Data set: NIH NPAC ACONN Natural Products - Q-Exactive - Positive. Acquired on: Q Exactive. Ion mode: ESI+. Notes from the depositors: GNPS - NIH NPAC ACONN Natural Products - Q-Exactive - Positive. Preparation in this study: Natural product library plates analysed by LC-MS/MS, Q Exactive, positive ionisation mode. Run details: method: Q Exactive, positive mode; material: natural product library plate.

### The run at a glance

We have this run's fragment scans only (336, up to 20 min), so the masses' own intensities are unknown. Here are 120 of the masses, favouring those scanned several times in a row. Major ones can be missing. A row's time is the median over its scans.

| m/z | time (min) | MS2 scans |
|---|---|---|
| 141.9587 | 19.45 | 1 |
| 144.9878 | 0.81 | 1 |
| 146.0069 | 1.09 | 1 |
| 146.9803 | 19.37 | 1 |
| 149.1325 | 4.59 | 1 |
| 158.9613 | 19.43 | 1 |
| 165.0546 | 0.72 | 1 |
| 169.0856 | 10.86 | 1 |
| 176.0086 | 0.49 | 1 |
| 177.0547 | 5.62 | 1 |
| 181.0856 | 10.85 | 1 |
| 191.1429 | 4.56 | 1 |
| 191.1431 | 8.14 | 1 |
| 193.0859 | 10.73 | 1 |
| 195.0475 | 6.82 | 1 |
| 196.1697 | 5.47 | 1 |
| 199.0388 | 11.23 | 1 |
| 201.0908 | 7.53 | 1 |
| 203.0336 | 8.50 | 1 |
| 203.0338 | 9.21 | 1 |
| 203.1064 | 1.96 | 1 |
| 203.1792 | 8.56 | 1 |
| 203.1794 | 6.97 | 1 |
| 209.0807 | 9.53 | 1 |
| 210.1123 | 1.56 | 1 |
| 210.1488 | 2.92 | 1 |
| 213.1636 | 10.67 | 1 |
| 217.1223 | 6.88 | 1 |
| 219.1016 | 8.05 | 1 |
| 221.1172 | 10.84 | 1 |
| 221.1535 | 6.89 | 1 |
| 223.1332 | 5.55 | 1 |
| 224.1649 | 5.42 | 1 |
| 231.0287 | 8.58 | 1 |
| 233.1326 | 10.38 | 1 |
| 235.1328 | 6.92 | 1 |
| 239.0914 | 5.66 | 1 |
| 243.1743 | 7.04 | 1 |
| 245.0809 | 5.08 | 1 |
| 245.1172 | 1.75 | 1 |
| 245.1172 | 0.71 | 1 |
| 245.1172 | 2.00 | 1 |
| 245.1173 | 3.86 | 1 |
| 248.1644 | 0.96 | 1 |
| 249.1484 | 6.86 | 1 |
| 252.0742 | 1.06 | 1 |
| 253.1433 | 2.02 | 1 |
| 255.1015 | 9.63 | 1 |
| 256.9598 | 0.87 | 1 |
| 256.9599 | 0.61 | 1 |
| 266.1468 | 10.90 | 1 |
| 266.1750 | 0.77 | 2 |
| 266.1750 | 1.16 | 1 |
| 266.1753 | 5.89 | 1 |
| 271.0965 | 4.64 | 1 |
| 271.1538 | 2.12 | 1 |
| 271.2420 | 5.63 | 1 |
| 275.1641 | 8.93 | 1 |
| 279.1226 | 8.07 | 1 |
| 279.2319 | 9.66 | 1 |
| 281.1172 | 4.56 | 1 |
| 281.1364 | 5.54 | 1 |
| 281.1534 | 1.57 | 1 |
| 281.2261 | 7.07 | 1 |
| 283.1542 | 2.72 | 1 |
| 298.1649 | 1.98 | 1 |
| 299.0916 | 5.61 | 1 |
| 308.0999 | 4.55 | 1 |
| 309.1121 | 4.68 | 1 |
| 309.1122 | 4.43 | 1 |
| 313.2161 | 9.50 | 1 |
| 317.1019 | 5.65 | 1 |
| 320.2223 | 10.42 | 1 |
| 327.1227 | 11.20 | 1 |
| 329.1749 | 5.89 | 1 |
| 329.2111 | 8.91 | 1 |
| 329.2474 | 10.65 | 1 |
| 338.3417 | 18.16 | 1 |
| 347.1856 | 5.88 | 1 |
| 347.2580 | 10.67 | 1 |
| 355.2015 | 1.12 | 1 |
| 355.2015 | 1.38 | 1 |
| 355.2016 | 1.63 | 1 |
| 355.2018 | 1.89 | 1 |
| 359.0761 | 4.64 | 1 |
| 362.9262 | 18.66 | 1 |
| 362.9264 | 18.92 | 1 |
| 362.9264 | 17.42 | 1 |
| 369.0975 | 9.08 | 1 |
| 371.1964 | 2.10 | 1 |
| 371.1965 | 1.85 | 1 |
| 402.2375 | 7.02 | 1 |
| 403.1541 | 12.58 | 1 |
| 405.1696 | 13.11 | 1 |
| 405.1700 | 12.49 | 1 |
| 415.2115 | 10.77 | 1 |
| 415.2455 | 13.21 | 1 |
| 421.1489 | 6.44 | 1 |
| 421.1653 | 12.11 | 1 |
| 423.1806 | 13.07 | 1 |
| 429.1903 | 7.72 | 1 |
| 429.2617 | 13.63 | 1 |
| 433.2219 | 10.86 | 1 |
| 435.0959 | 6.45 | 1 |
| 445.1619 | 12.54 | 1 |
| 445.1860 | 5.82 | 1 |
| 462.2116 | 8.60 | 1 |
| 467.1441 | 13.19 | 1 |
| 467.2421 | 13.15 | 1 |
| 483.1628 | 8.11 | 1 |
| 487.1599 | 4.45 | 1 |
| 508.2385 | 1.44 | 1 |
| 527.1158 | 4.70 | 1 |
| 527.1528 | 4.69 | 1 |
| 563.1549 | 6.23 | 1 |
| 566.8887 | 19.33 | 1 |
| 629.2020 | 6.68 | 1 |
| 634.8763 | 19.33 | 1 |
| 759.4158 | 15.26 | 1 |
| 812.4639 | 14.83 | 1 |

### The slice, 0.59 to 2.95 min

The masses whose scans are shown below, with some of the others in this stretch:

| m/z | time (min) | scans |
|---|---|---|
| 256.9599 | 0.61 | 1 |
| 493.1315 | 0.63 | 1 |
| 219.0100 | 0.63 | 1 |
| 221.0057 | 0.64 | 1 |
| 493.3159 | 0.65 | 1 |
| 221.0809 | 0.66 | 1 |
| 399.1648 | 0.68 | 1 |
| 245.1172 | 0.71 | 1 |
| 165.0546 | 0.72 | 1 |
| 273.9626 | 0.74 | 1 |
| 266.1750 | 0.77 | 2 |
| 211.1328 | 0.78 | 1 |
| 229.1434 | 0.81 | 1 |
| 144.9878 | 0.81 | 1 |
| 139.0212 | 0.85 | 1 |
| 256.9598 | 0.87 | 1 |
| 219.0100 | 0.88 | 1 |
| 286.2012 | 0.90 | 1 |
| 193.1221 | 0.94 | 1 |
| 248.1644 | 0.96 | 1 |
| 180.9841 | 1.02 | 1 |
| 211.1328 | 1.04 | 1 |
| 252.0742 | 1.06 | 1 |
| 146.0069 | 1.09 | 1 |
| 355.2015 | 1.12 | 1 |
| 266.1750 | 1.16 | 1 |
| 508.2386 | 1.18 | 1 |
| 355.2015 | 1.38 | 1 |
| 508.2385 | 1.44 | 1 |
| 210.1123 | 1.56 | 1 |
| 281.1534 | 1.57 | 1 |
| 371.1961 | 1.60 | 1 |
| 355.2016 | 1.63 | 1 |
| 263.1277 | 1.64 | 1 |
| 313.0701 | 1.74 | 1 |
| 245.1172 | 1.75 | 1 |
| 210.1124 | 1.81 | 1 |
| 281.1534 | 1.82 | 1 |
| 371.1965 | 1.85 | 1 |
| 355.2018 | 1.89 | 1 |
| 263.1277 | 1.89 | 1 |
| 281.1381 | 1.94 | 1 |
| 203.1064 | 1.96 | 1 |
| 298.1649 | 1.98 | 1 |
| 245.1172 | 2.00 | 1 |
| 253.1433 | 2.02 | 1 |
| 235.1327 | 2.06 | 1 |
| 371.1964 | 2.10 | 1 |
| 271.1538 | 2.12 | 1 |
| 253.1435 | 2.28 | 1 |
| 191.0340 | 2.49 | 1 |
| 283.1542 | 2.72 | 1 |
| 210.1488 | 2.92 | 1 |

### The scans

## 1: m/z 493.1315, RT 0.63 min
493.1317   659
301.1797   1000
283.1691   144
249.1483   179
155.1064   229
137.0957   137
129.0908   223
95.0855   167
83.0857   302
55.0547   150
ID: Best ion formula, uncertain: C21H26NaO12+. This ion alone may not settle the call.
Fragment ions:
493.1317: C21H26NaO12+ (precursor)
249.1483: C15H21O3+
155.1064: C9H15O2+
137.0957: C9H13O+
129.0908: C7H13O2+
95.0855: C7H11+
83.0857: C6H11+
55.0547: C4H7+

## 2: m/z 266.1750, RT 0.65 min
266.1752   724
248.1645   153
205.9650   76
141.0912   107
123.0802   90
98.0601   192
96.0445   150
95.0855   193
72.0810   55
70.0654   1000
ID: Ion formula C15H24NO3+; adduct and structure open. Class: Organooxygen compounds.
Fragment ions:
266.1752: C15H24NO3+ (precursor)
248.1645: C15H22NO2+
141.0912: C8H13O2+
123.0802: C8H11O+
98.0601: C5H8NO+
96.0445: C5H6NO+
95.0855: C7H11+
72.0810: C4H10N+
70.0654: C4H8N+

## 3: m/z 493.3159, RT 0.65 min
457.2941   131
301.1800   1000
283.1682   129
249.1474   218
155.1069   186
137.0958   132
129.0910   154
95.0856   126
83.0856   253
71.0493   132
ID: Ion formula C28H45O7+; adduct and structure open. Class: Steroids and steroid derivatives.
Fragment ions:
457.2941: C28H41O5+
301.1800: C19H25O3+
155.1069: C9H15O2+
137.0958: C9H13O+
129.0910: C7H13O2+
95.0856: C7H11+
83.0856: C6H11+
71.0493: C4H7O+

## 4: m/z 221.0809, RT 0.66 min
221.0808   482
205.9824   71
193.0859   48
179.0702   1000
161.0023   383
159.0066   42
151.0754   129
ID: C12H13O4+; most likely C12H12O4 as [M+H]+. No structure assigned.
Fragment ions:
221.0808: C12H13O4+ (precursor)
193.0859: C11H13O3+
179.0702: C10H11O3+
151.0754: C9H11O2+

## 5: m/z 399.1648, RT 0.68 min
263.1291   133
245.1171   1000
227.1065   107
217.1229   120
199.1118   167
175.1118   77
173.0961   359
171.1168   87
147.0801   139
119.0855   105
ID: [M+H]+ of C19H26O9; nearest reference C=C(COC(=O)C(O)C(O)CO)C12OC1C1(C)C(=CC2=O)C(O)C(O)CC1C, or a close isomer. Belongs to Prenol lipids.
Fragment ions:
245.1171: C15H17O3+
217.1229: C14H17O2+
199.1118: C14H15O+
175.1118: C12H15O+
173.0961: C12H13O+
171.1168: C13H15+
147.0801: C10H11O+
119.0855: C9H11+

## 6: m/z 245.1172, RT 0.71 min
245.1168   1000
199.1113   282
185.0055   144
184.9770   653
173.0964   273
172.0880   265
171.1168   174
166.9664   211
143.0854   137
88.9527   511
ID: Losses from the precursor: CH2O2 to 199.1113, C2H2O3 to 171.1168. Small ions: 171.1168 C13H15+, 143.0854 C11H11+. No formula scored well. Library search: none.

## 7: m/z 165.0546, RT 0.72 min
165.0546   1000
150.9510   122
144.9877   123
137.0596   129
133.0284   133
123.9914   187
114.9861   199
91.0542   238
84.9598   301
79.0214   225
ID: Ion formula C9H9O3+; adduct and structure open.

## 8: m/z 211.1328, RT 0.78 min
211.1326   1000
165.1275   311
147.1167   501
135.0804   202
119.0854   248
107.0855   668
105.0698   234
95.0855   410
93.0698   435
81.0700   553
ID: Ion formula C12H19O3+; adduct and structure open.
Fragment ions:
211.1326: C12H19O3+ (precursor)
165.1275: C11H17O+
147.1167: C11H15+
135.0804: C9H11O+
119.0854: C9H11+
107.0855: C8H11+
105.0698: C8H9+
95.0855: C7H11+
93.0698: C7H9+
81.0700: C6H9+

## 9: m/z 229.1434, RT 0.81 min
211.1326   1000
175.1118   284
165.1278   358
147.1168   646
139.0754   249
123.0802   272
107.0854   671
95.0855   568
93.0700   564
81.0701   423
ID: C12H21O4+; most likely C12H20O4 as [M+H]+. No structure assigned. Class: Fatty Acyls.
Possible structures for C12H20O4 [M+H]+ (probability):
3-(5,6-dihydroxyheptyl)-4-methyl-2H-furan-5-one, CC1=C(CCCCC(O)C(C)O)COC1=O, p=32%
not listed, p=68%
Fragment ions:
211.1326: C12H19O3+
175.1118: C12H15O+
165.1278: C11H17O+
147.1168: C11H15+
139.0754: C8H11O2+
123.0802: C8H11O+
107.0854: C8H11+
95.0855: C7H11+
93.0700: C7H9+
81.0701: C6H9+

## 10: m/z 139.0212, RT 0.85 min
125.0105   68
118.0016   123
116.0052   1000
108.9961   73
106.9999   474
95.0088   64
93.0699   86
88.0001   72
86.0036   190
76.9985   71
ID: No formula scored well. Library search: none.

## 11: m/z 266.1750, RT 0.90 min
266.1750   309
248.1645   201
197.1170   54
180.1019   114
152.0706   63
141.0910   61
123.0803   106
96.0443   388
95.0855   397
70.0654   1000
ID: Ion formula C15H24NO3+; adduct and structure open. Class: Organooxygen compounds.
Fragment ions:
266.1750: C15H24NO3+ (precursor)
248.1645: C15H22NO2+
197.1170: C11H17O3+
180.1019: C10H14NO2+
152.0706: C8H10NO2+
141.0910: C8H13O2+
123.0803: C8H11O+
96.0443: C5H6NO+
95.0855: C7H11+
70.0654: C4H8N+

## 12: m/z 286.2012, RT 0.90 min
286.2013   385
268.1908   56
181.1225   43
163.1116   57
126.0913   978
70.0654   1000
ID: Ion formula C15H28NO4+; adduct and structure open.
Fragment ions:
286.2013: C15H28NO4+ (precursor)
268.1908: C15H26NO3+
181.1225: C11H17O2+
126.0913: C7H12NO+
70.0654: C4H8N+

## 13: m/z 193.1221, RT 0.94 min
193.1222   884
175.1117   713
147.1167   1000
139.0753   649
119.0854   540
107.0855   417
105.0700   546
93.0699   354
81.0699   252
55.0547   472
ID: Ion formula C12H17O2+; adduct and structure open.
Possible structures for C12H18O3 [M+H-H2O]+ (probability):
Jasmonic acid, CCC=CCC1C(=O)CCC1CC(=O)O, p=14%
not listed, p=86%
Fragment ions:
193.1222: C12H17O2+ (precursor)
175.1117: C12H15O+
147.1167: C11H15+
139.0753: C8H11O2+
119.0854: C9H11+
107.0855: C8H11+
105.0700: C8H9+
93.0699: C7H9+
81.0699: C6H9+
55.0547: C4H7+

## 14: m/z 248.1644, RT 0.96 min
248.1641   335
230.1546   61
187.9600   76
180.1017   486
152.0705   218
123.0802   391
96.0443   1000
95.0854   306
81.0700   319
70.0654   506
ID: Ion formula C15H22NO2+; adduct and structure open. Class: Organooxygen compounds.
Fragment ions:
248.1641: C15H22NO2+ (precursor)
230.1546: C15H20NO+
180.1017: C10H14NO2+
152.0705: C8H10NO2+
123.0802: C8H11O+
96.0443: C5H6NO+
95.0854: C7H11+
81.0700: C6H9+
70.0654: C4H8N+

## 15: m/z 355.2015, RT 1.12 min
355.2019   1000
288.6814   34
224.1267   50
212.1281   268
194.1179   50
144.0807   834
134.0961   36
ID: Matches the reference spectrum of Yohimbine. Formula C21H26N2O3, ion [M+H]+, structure COC(=O)C1C(O)CCC2CN3CCc4c([nH]c5ccccc45)C3CC21. Compound class: Yohimbine alkaloids.
Fragment ions:
355.2019: C21H27N2O3+ (precursor)
212.1281: C11H18NO3+
194.1179: C11H16NO2+
144.0807: C10H10N+
134.0961: C9H12N+

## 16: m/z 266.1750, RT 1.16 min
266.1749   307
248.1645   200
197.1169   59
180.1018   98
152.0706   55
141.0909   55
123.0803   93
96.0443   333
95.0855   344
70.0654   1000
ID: Ion formula C15H24NO3+; adduct and structure open. Class: Organooxygen compounds.
Fragment ions:
266.1749: C15H24NO3+ (precursor)
248.1645: C15H22NO2+
197.1169: C11H17O3+
180.1018: C10H14NO2+
152.0706: C8H10NO2+
141.0909: C8H13O2+
123.0803: C8H11O+
96.0443: C5H6NO+
95.0855: C7H11+
70.0654: C4H8N+

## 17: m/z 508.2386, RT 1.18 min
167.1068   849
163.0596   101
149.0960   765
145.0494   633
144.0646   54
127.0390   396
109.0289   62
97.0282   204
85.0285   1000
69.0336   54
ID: C22H38NO12+; most likely C22H34O12 as [M+NH4]+. No structure assigned. Class: Organooxygen compounds.
Possible structures for C22H34O12 [M+NH4]+ (probability):
jasminoside R, CC1=C(C(=O)OC2OC(COC3OC(CO)C(O)C(O)C3O)C(O)C(O)C2O)C(C)(C)CC=C1, p=20%
CCC=CCC=CC=CC(=O)OC1OC(CO)C(O)C(O)C1OC1OC(CO)C(O)C(O)C1O, p=6%
not listed, p=74%
Fragment ions:
167.1068: C10H15O2+
163.0596: C6H11O5+
149.0960: C10H13O+
145.0494: C6H9O4+
127.0390: C6H7O3+
109.0289: C6H5O2+
97.0282: C5H5O2+
85.0285: C4H5O2+
69.0336: C4H5O+

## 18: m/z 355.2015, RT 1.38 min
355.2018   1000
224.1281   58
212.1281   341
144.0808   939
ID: Putatively Yohimbine (C21H26N2O3, [M+H]+): COC(=O)C1C(O)CCC2CN3CCc4c([nH]c5ccccc45)C3CC21. Belongs to Yohimbine alkaloids.
Fragment ions:
355.2018: C21H27N2O3+ (precursor)
224.1281: C12H18NO3+
212.1281: C11H18NO3+
144.0808: C10H10N+

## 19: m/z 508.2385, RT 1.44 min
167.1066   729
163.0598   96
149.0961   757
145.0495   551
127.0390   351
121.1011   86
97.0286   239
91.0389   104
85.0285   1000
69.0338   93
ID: C22H38NO12+; most likely C22H34O12 as [M+NH4]+. No structure assigned. Class: Organooxygen compounds.
Possible structures for C22H34O12 [M+NH4]+ (probability):
jasminoside R, CC1=C(C(=O)OC2OC(COC3OC(CO)C(O)C(O)C3O)C(O)C(O)C2O)C(C)(C)CC=C1, p=20%
CCC=CCC=CC=CC(=O)OC1OC(CO)C(O)C(O)C1OC1OC(CO)C(O)C(O)C1O, p=6%
not listed, p=74%
Fragment ions:
167.1066: C10H15O2+
163.0598: C6H11O5+
149.0961: C10H13O+
145.0495: C6H9O4+
127.0390: C6H7O3+
121.1011: C9H13+
97.0286: C5H5O2+
91.0389: C3H7O3+
85.0285: C4H5O2+
69.0338: C4H5O+

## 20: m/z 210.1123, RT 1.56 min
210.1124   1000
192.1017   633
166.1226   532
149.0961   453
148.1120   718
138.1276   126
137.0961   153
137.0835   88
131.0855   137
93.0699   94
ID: C11H15NO3, [M+H]+: CCC1C2=CCCN3C(=O)OC(C1O)C23 or an isomer (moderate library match). (Organoheterocyclic compounds / Azolidines).
Fragment ions:
210.1124: C11H16NO3+ (precursor)
192.1017: C11H14NO2+
166.1226: C10H16NO+
149.0961: C10H13O+
148.1120: C10H14N+
137.0961: C9H13O+
131.0855: C10H11+

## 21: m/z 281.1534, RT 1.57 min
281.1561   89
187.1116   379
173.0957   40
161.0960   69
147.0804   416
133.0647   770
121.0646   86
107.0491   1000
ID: Ion formula C19H21O2+; adduct and structure open.
Fragment ions:
281.1561: C19H21O2+ (precursor)
187.1116: C13H15O+
173.0957: C12H13O+
161.0960: C11H13O+
147.0804: C10H11O+
133.0647: C9H9O+
121.0646: C8H9O+
107.0491: C7H7O+

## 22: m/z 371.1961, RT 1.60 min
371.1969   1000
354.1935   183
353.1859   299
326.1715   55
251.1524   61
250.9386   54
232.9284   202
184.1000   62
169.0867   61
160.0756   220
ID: Best ion formula, uncertain: C21H27N2O4+.
Fragment ions:
371.1969: C21H27N2O4+ (precursor)
354.1935: C21H26N2O3+•
353.1859: C21H25N2O3+
251.1524: C14H21NO3+•
184.1000: C12H12N2+•
169.0867: C9H13O3+
160.0756: C10H10NO+

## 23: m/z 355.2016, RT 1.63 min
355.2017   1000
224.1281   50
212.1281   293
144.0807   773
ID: Neutral formula C21H26N2O3 ([M+H]+); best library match Yohimbine, SMILES COC(=O)C1C(O)CCC2CN3CCc4c([nH]c5ccccc45)C3CC21. Compound class: Yohimbine alkaloids.
Fragment ions:
355.2017: C21H27N2O3+ (precursor)
224.1281: C12H18NO3+
212.1281: C11H18NO3+
144.0807: C10H10N+

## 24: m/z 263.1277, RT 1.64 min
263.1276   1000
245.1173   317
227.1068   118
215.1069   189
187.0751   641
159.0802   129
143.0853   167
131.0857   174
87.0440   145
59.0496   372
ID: Ion formula C15H19O4+; adduct and structure open.
Possible structures for C15H20O5 [M+H-H2O]+ (probability):
CC1(c2ccc(C(=O)O)cc2)CCC(C(C)(O)CO)O1, p=18%
not listed, p=82%
Fragment ions:
263.1276: C15H19O4+ (precursor)
245.1173: C15H17O3+
227.1068: C15H15O2+
215.1069: C14H15O2+
187.0751: C12H11O2+
159.0802: C11H11O+
143.0853: C11H11+
131.0857: C10H11+
87.0440: C4H7O2+
59.0496: C3H7O+

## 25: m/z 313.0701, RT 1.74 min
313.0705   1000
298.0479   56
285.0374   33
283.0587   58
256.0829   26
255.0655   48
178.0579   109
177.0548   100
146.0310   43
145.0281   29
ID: Best ion formula, uncertain: C17H13O6+. A better scan would help confirm this.

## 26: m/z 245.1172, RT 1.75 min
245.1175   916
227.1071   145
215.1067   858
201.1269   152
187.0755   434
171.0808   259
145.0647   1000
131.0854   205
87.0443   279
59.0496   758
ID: Ion formula C15H17O3+; adduct and structure open.
Fragment ions:
245.1175: C15H17O3+ (precursor)
227.1071: C15H15O2+
215.1067: C14H15O2+
201.1269: C14H17O+
187.0755: C12H11O2+
171.0808: C12H11O+
145.0647: C10H9O+
131.0854: C10H11+
87.0443: C4H7O2+
59.0496: C3H7O+

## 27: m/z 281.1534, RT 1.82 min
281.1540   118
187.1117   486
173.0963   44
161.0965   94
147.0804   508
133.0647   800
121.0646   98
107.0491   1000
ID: Ion formula C19H21O2+; adduct and structure open.
Fragment ions:
281.1540: C19H21O2+ (precursor)
187.1117: C13H15O+
173.0963: C12H13O+
161.0965: C11H13O+
147.0804: C10H11O+
133.0647: C9H9O+
121.0646: C8H9O+
107.0491: C7H7O+

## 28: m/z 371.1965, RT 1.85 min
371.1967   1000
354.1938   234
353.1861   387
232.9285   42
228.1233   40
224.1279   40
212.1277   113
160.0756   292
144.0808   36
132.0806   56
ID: C21H27N2O4+; most likely C21H26N2O4 as [M+H]+. No structure assigned. Class: Yohimbine alkaloids.
Possible structures for C21H26N2O4 [M+H]+ (probability):
COC(=O)C1C(O)CCC2CN3CCC4(O)C(=Nc5ccccc54)C3CC21, p=21%
COC(=O)C1C(O)CCC2CN3CCc4c(n(O)c5ccccc45)C3CC21, p=9%
Yohimbine beta-N-oxide, COC(=O)C1C(O)CCC2C[N+]3([O-])CCc4c([nH]c5ccccc45)C3CC21, p=4%
not listed, p=66%
Fragment ions:
371.1967: C21H27N2O4+ (precursor)
354.1938: C21H26N2O3+•
353.1861: C21H25N2O3+
228.1233: C11H18NO4+
224.1279: C12H18NO3+
212.1277: C11H18NO3+
160.0756: C10H10NO+
144.0808: C10H10N+
132.0806: C9H10N+

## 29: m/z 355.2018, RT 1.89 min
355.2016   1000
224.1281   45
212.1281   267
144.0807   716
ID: [M+H]+ of Yohimbine (C21H26N2O3); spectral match. COC(=O)C1C(O)CCC2CN3CCc4c([nH]c5ccccc45)C3CC21. Compound class: Alkaloids and derivatives > Yohimbine alkaloids.
Fragment ions:
355.2016: C21H27N2O3+ (precursor)
224.1281: C12H18NO3+
212.1281: C11H18NO3+
144.0807: C10H10N+

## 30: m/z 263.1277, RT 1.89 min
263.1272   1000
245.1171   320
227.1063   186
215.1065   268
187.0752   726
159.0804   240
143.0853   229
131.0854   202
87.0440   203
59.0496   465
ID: Ion formula C15H19O4+; adduct and structure open.
Fragment ions:
263.1272: C15H19O4+ (precursor)
245.1171: C15H17O3+
227.1063: C15H15O2+
215.1065: C14H15O2+
187.0752: C12H11O2+
159.0804: C11H11O+
143.0853: C11H11+
131.0854: C10H11+
87.0440: C4H7O2+
59.0496: C3H7O+

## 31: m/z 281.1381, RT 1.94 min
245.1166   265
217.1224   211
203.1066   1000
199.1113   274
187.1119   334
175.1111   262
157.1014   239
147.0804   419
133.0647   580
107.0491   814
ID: Ion formula C15H21O5+; adduct and structure open.
Fragment ions:
245.1166: C15H17O3+
217.1224: C14H17O2+
203.1066: C13H15O2+
199.1113: C14H15O+
187.1119: C13H15O+
175.1111: C12H15O+
157.1014: C12H13+
147.0804: C10H11O+
133.0647: C9H9O+
107.0491: C7H7O+

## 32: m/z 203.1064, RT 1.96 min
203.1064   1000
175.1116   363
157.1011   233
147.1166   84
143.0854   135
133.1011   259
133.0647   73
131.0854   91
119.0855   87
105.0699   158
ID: Ion formula C13H15O2+; adduct and structure open.
Fragment ions:
203.1064: C13H15O2+ (precursor)
175.1116: C12H15O+
157.1011: C12H13+
147.1166: C11H15+
143.0854: C11H11+
133.1011: C10H13+
133.0647: C9H9O+
131.0854: C10H11+
119.0855: C9H11+
105.0699: C8H9+

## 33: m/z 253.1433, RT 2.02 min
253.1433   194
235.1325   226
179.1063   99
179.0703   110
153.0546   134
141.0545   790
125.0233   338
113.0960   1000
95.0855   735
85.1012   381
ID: C14H21O4+; most likely C14H20O4 as [M+H]+. No structure assigned. Class: Pyrans.
Fragment ions:
253.1433: C14H21O4+ (precursor)
235.1325: C14H19O3+
179.1063: C11H15O2+
179.0703: C10H11O3+
153.0546: C8H9O3+
141.0545: C7H9O3+
125.0233: C6H5O3+
113.0960: C7H13O+
95.0855: C7H11+
85.1012: C6H13+

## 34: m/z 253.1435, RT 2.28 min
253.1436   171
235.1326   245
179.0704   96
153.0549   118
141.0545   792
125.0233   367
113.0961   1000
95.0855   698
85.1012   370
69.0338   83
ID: C14H21O4+; most likely C14H20O4 as [M+H]+. No structure assigned. Class: Pyrans.
Fragment ions:
253.1436: C14H21O4+ (precursor)
235.1326: C14H19O3+
179.0704: C10H11O3+
153.0549: C8H9O3+
141.0545: C7H9O3+
125.0233: C6H5O3+
113.0961: C7H13O+
95.0855: C7H11+
85.1012: C6H13+
69.0338: C4H5O+

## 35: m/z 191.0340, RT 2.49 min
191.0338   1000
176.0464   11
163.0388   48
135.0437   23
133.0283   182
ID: C10H7O4+; most likely C10H6O4 as [M+H]+. No structure assigned.
Fragment ions:
191.0338: C10H7O4+ (precursor)
163.0388: C9H7O3+
135.0437: C8H7O2+
133.0283: C8H5O2+

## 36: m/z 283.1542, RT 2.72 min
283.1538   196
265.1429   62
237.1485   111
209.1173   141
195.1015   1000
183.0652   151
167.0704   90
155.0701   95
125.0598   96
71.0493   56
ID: Ion formula C15H23O5+; adduct and structure open.
Fragment ions:
283.1538: C15H23O5+ (precursor)
265.1429: C15H21O4+
237.1485: C14H21O3+
209.1173: C12H17O3+
195.1015: C11H15O3+
183.0652: C9H11O4+
167.0704: C9H11O3+
155.0701: C8H11O3+
125.0598: C7H9O2+
71.0493: C4H7O+

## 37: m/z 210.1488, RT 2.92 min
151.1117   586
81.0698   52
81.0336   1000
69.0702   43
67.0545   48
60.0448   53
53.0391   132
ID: Ion formula C12H20NO2+; adduct and structure open.
Fragment ions:
151.1117: C10H15O+
81.0698: C6H9+
81.0336: C5H5O+
69.0702: C5H9+
67.0545: C5H7+
60.0448: C2H6NO+
53.0391: C4H5+

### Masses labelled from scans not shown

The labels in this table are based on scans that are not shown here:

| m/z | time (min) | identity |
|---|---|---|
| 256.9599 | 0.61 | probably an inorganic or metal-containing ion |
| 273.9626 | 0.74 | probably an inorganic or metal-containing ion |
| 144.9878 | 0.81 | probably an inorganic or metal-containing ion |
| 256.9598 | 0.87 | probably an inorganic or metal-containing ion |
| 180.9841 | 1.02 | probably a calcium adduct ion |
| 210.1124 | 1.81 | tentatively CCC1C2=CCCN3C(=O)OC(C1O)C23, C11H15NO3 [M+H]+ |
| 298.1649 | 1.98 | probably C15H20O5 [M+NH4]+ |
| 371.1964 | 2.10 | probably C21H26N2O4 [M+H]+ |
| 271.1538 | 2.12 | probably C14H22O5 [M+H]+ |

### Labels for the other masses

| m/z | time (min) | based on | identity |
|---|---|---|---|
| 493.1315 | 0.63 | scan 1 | tentatively C21H26NaO12+ |
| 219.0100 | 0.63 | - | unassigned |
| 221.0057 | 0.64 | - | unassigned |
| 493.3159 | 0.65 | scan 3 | C28H45O7+ |
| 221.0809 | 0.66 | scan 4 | probably C12H12O4 [M+H]+ |
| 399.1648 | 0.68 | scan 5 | tentatively C=C(COC(=O)C(O)C(O)CO)C12OC1C1(C)C(=CC2=O)C(O)C(O)CC1C or an isomer, C19H26O9 [M+H]+ |
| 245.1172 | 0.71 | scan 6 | unassigned |
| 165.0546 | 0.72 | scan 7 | probably C9H9O3+ |
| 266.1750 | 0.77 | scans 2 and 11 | C15H24NO3+ |
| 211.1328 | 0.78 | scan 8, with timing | probably [M+H-H2O]+ of the molecule that gives 229.1434 (C12H20O4) |
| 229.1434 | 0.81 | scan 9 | probably C12H20O4 [M+H]+ |
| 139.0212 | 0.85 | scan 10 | unassigned |
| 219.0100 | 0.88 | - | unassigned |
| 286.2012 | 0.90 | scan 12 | C15H28NO4+ |
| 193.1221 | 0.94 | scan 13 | C12H17O2+ |
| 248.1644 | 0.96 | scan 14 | C15H22NO2+ |
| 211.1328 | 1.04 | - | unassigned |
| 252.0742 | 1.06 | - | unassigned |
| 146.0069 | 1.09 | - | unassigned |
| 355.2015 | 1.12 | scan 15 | putatively Yohimbine, C21H26N2O3 [M+H]+ |
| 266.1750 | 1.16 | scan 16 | C15H24NO3+ |
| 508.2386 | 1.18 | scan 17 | probably C22H34O12 [M+NH4]+ |
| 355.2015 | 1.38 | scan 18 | putatively Yohimbine, C21H26N2O3 [M+H]+ |
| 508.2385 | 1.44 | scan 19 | probably C22H34O12 [M+NH4]+ |
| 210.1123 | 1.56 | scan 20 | tentatively CCC1C2=CCCN3C(=O)OC(C1O)C23 or an isomer, C11H15NO3 [M+H]+ |
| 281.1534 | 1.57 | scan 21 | C19H21O2+ |
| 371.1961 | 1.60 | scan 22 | tentatively C21H27N2O4+ |
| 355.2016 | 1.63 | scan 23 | putatively Yohimbine, C21H26N2O3 [M+H]+ |
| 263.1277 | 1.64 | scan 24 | C15H19O4+ |
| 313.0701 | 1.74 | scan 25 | tentatively C17H13O6+ |
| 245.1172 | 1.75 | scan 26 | C15H17O3+ |
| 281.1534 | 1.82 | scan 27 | C19H21O2+ |
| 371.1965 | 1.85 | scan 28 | probably C21H26N2O4 [M+H]+ |
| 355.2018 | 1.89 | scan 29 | putatively Yohimbine, C21H26N2O3 [M+H]+ |
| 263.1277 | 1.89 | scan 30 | C15H19O4+ |
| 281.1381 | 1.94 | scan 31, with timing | probably [M+H]+ of the molecule that gives 298.1649 (C15H20O5) |
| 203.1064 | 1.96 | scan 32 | C13H15O2+ |
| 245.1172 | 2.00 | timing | probably [M+H-2H2O]+ of the molecule that gives 298.1649 (C15H20O5) |
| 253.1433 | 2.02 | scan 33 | probably C14H20O4 [M+H]+ |
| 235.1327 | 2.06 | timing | probably [M+H-H2O]+ of the molecule that gives 253.1433 (C14H20O4) |
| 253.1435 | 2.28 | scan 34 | probably C14H20O4 [M+H]+ |
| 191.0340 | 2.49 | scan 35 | probably C10H6O4 [M+H]+ |
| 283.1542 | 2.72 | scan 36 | C15H23O5+ |
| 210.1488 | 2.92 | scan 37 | C12H20NO2+ |

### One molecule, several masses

- At 0.81 min, 2 masses probably come from one molecule, C12H20O4: 229.1434 [M+H]+ and 211.1328 [M+H-H2O]+.
- At 1.98 min, 3 masses probably come from one molecule, C15H20O5: 298.1649 [M+NH4]+, 281.1381 [M+H]+ and 245.1172 [M+H-2H2O]+.
- At 2.02 min, 2 masses probably come from one molecule, C14H20O4: 253.1433 [M+H]+ and 235.1327 [M+H-H2O]+.